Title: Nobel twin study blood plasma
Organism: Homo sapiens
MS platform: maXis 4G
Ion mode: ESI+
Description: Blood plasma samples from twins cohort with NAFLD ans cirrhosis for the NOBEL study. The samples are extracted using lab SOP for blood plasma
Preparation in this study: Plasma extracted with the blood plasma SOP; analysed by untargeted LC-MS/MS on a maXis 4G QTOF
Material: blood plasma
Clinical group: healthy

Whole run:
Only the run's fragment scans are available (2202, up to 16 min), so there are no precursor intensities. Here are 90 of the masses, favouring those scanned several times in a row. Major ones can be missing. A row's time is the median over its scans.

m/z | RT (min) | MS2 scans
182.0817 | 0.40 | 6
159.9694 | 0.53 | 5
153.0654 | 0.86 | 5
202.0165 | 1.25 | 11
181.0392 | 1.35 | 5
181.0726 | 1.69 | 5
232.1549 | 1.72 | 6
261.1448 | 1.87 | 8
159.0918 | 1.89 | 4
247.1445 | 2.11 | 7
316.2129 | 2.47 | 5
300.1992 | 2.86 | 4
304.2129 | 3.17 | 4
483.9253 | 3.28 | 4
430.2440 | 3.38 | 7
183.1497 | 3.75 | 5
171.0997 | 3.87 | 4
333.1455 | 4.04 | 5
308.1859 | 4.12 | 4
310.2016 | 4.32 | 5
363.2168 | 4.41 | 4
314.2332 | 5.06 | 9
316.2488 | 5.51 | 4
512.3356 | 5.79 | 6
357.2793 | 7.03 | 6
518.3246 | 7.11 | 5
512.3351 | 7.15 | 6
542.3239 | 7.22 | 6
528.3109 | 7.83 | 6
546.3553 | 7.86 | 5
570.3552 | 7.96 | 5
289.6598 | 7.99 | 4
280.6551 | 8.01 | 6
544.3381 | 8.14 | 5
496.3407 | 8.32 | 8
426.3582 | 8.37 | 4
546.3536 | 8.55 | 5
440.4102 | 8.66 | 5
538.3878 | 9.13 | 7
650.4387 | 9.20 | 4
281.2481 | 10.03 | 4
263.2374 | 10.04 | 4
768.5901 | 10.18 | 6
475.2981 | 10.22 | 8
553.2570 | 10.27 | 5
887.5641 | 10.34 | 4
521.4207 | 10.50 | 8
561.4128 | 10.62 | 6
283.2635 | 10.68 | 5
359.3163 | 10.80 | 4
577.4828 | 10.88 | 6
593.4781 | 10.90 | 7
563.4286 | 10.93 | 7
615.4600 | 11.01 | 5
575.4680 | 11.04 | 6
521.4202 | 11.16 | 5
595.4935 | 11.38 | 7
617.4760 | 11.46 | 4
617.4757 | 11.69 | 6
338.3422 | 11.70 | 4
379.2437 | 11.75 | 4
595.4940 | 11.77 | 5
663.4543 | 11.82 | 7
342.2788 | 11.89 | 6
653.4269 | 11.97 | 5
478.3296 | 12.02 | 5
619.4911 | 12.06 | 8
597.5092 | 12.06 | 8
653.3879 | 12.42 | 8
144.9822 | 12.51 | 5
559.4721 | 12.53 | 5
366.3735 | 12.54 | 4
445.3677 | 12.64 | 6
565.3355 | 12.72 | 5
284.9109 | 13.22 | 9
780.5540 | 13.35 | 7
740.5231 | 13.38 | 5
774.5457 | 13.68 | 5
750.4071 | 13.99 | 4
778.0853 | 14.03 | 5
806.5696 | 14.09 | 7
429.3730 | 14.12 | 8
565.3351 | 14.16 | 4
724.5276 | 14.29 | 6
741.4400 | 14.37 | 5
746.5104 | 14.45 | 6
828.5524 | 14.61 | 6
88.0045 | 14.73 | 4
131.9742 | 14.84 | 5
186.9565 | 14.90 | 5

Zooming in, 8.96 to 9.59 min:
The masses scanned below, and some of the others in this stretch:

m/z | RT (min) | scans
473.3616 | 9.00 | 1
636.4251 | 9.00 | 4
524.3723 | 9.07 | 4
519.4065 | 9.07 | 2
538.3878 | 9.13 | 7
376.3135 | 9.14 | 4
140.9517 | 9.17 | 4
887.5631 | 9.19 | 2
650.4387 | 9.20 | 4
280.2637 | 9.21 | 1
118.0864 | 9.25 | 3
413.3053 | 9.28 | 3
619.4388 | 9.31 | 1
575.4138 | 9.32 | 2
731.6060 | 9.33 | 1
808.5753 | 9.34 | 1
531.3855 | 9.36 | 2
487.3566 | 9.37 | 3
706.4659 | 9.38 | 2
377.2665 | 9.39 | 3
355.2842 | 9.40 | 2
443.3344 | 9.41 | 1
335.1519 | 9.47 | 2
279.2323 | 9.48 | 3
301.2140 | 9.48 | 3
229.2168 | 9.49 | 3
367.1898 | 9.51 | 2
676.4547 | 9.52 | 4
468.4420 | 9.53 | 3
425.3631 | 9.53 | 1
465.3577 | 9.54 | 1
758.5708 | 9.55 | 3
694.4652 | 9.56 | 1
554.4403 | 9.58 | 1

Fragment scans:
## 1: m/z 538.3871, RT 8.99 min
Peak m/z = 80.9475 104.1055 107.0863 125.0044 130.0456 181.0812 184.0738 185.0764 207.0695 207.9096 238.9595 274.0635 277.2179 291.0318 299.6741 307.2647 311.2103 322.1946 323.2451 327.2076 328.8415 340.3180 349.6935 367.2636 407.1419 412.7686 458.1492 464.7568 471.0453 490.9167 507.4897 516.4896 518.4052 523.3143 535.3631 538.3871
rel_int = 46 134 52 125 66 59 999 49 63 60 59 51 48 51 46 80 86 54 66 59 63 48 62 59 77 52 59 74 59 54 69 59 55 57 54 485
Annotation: C27H57NO7P+; most likely C27H56NO7P as [M+H]+. No structure assigned. Class: Glycerophospholipids.
Assigned peaks: 107.0863 = C8H11+ | 184.0738 = C5H15NO4P+ | 538.3871 = C27H57NO7P+ precursor

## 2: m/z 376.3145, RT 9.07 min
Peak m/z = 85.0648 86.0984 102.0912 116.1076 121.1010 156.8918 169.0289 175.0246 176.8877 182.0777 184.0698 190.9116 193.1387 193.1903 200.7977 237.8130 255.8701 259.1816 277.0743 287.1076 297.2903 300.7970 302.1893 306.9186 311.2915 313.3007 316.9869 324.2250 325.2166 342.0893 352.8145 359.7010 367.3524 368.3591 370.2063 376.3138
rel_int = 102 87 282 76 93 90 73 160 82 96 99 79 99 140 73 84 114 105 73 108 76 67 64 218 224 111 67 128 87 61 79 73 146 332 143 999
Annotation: Small ions: 121.1010 C9H13+, 116.1076 C6H14NO+, 102.0912 C5H12NO+, 85.0648 C5H9O+.

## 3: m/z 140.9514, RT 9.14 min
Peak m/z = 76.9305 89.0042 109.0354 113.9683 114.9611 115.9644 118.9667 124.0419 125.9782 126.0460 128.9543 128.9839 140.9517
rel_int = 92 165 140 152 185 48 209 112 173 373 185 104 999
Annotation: Likely inorganic or metal-containing ion.

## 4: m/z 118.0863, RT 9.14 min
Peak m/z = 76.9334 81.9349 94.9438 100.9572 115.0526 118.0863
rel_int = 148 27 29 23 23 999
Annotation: Ion formula C5H12NO2+; adduct and structure open.

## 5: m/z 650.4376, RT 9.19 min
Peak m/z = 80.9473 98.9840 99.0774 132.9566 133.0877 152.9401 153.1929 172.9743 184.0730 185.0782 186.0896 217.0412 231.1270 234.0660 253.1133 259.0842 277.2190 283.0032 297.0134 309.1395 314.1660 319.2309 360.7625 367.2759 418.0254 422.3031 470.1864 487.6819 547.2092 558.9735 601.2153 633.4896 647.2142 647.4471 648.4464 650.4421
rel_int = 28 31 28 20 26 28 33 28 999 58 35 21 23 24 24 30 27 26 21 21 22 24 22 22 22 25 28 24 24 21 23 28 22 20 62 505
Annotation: A weak lead: PC 25:1;O, C33H64NO9P, [M+H]+. This scan alone may not settle the call.
Assigned peaks: 184.0730 = C5H15NO4P+ | 650.4421 = C33H65NO9P+ precursor

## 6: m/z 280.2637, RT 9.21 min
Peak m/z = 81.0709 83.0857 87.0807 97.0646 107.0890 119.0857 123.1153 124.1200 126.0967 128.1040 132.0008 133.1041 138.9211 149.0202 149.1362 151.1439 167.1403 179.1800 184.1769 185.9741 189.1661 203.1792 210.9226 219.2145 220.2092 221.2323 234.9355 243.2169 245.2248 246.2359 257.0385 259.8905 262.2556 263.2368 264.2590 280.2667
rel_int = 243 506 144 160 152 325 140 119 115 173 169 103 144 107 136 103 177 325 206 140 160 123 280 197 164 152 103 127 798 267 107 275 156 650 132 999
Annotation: Neutral losses: NH3 to 263.2368. Small ions: 97.0646 C6H9O+, 87.0807 C5H11O+, 83.0857 C6H11+.

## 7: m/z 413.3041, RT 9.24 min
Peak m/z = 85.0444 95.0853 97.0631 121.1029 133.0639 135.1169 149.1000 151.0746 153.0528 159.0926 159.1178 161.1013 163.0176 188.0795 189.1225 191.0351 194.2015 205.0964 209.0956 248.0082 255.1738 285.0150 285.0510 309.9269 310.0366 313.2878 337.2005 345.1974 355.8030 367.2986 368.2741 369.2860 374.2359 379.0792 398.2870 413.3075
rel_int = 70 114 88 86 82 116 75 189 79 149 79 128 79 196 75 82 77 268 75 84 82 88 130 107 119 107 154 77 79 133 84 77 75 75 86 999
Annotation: Ion formula C27H41O3+; adduct and structure open. This scan alone may not settle the call.

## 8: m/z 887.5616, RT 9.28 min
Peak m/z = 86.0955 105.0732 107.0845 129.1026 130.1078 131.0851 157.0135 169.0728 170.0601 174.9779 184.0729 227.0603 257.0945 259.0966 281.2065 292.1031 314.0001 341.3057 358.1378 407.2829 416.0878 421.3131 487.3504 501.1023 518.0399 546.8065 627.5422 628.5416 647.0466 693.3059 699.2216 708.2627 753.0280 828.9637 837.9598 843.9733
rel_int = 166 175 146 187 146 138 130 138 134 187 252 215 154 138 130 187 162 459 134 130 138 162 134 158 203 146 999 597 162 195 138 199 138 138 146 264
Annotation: Small ions: 157.0135 C6H5O5+, 131.0851 C10H11+, 129.1026 C6H13N2O+.

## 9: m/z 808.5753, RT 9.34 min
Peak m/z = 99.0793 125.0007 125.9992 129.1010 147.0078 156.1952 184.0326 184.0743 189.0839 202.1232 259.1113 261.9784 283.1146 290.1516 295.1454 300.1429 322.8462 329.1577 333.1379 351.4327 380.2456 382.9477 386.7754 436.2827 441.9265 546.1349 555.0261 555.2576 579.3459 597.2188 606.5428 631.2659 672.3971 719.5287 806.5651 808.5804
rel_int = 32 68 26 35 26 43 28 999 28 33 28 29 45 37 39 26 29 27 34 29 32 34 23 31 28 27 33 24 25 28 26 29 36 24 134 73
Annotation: A weak lead: PC 38:6, C46H80NO8P, [M+H]+. What was isolated is the M+2 isotope of that ion.

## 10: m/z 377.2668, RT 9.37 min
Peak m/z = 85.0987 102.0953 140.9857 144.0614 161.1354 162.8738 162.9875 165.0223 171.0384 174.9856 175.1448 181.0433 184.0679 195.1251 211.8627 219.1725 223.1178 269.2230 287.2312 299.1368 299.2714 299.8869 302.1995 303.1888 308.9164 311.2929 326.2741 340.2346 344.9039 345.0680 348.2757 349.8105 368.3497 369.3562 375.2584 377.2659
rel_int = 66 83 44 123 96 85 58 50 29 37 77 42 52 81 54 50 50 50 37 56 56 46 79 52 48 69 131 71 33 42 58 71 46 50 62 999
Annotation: Ion formula C21H38NaO4+; adduct and structure open. This ion alone may not settle the call.

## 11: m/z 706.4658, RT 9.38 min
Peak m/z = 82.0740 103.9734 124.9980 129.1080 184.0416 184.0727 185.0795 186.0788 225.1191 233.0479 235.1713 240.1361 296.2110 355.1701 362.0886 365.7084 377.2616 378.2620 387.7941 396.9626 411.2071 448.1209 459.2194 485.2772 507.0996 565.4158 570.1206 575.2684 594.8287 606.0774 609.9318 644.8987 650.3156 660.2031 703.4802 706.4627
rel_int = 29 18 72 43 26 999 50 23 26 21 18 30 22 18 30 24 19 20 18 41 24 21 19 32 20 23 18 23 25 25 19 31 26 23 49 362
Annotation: C36H69NO10P+; most likely C36H68NO10P as [M+H]+. No structure assigned.
Assigned peaks: 184.0727 = C5H15NO4P+ | 706.4627 = C36H69NO10P+ precursor

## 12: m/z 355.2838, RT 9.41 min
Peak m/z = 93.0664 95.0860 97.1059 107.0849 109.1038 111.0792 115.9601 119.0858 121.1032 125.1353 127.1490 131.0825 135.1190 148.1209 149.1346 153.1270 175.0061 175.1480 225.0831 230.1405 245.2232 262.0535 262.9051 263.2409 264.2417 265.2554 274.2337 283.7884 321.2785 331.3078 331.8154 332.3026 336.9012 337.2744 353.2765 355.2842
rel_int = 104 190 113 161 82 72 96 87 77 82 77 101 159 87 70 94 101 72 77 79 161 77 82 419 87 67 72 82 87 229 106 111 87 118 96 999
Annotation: Tentative composition C21H39O4+. Much of the strong signal is not assigned to this ion.

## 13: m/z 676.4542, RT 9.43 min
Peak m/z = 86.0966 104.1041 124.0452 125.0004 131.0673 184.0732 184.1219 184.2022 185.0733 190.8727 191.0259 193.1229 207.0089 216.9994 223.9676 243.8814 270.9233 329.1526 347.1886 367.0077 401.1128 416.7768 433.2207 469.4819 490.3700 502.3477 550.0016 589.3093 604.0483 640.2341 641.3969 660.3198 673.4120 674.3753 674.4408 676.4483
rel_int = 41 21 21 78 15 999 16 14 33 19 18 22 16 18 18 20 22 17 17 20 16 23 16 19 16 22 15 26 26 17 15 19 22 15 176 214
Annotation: C35H67NO9P+; most likely C35H66NO9P as [M+H]+. No structure assigned. Class: Glycerophospholipids.
Assigned peaks: 86.0966 = C5H12N+ | 125.0004 = C2H6O4P+ | 184.0732 = C5H15NO4P+ | 676.4483 = C35H67NO9P+ precursor

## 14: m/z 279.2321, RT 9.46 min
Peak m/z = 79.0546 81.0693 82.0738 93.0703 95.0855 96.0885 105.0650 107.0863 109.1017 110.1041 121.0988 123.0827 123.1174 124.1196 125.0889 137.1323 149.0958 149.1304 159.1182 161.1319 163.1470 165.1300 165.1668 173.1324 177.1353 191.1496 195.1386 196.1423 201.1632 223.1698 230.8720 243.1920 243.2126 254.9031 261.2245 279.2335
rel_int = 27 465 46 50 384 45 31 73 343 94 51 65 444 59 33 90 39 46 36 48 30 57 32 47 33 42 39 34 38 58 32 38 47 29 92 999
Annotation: Likely the lipid FA 18:3 (C18H30O2, [M+H]+).
Assigned peaks: 79.0546 = C6H7+ | 81.0693 = C6H9+ | 93.0703 = C7H9+ | 95.0855 = C7H11+ | 107.0863 = C8H11+ | 109.1017 = C8H13+ | 123.1174 = C9H15+ | 137.1323 = C10H17+ | 149.0958 = C10H13O+ | 161.1319 = C12H17+ | 195.1386 = C12H19O2+ loss of C6H12 | 201.1632 = C15H21+ | 223.1698 = C14H23O2+ loss of C4H8 | 279.2335 = C18H31O2+ precursor

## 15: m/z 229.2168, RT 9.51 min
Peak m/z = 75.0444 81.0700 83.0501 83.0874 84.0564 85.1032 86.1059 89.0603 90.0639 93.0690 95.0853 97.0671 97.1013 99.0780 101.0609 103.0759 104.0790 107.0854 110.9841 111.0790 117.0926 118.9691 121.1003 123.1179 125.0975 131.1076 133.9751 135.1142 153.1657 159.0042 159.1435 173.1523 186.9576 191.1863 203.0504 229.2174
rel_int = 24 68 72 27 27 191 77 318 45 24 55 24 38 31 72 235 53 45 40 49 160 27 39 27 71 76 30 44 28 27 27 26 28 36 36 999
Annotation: Ion formula C14H29O2+; adduct and structure open. This scan alone may not settle the call.

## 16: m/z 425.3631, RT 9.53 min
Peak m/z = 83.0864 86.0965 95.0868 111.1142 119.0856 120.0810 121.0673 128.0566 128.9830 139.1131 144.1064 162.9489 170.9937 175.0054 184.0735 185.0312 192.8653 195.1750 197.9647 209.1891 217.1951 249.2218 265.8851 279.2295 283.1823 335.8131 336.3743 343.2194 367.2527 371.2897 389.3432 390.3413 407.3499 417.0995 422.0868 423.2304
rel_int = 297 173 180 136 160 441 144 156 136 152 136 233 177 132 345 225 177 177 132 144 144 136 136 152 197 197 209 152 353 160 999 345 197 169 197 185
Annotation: Neutral losses: 2 H2O to 389.3432. Small ions: 120.0810 C8H10N+, 119.0856 C9H11+, 86.0965 C5H12N+.

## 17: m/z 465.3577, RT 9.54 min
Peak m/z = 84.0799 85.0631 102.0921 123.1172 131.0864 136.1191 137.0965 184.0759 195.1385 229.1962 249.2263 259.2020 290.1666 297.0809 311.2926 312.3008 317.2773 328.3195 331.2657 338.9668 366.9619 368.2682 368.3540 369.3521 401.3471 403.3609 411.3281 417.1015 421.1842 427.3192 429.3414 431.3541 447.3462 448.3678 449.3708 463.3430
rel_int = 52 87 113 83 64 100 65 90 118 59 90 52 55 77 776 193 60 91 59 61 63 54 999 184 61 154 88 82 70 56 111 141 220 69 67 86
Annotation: Tentative composition C28H49O5+.

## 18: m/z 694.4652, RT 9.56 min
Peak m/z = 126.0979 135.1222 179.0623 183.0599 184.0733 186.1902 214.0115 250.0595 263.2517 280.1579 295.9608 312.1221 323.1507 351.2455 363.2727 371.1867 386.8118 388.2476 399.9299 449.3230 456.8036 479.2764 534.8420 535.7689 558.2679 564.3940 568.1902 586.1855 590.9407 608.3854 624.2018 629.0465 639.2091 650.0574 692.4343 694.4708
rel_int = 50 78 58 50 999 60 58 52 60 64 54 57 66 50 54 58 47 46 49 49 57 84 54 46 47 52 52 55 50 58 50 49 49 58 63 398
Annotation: Likely the lipid PC 27:1;O2 (C35H68NO10P, [M+H]+). This scan alone may not settle the call.
Assigned peaks: 184.0733 = C5H15NO4P+ | 214.0115 = C4H9NO7P+ | 312.1221 = C11H23NO7P+ | 371.1867 = C22H27O5+ | 388.2476 = C16H39NO7P+ | 479.2764 = C23H44O8P+ | 694.4708 = C35H69NO10P+ precursor

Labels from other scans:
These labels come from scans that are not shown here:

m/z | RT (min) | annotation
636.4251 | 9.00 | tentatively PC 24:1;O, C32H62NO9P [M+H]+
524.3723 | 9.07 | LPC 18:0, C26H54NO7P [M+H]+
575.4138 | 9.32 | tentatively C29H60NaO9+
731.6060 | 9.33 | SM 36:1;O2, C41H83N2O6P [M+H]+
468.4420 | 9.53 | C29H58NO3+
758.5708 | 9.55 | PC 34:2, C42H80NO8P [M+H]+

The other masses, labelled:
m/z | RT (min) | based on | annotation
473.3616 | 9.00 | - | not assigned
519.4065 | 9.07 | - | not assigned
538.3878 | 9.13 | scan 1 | probably C27H56NO7P [M+H]+
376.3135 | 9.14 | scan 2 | not assigned
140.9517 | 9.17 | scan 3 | probably an inorganic or metal-containing ion
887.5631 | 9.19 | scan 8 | not assigned
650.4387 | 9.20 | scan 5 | tentatively PC 25:1;O, C33H64NO9P [M+H]+
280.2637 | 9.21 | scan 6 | not assigned
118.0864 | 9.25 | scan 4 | probably C5H12NO2+
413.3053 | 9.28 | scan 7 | probably C27H41O3+
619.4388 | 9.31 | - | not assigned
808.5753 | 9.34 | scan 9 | perhaps an isotope peak of C46H81NO8P+
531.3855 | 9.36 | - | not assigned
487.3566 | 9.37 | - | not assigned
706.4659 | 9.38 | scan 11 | probably C36H68NO10P [M+H]+
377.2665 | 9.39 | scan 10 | probably C21H38NaO4+
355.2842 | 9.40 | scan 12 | tentatively C21H39O4+ (the spectrum may be mixed)
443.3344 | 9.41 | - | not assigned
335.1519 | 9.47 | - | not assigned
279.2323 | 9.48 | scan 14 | likely FA 18:3, C18H30O2 [M+H]+
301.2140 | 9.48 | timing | probably [M+Na]+ of the molecule that gives 279.2323 (likely FA 18:3)
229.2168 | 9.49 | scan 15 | probably C14H29O2+
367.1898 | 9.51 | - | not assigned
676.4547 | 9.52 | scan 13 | probably C35H66NO9P [M+H]+
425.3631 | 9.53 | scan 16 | not assigned
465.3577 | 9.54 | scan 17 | tentatively C28H49O5+
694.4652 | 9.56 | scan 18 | likely PC 27:1;O2, C35H68NO10P [M+H]+
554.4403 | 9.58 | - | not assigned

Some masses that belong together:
- At 9.48 min, 2 masses probably come from one molecule, likely FA 18:3 (C18H30O2): 279.2323 [M+H]+ and 301.2140 [M+Na]+.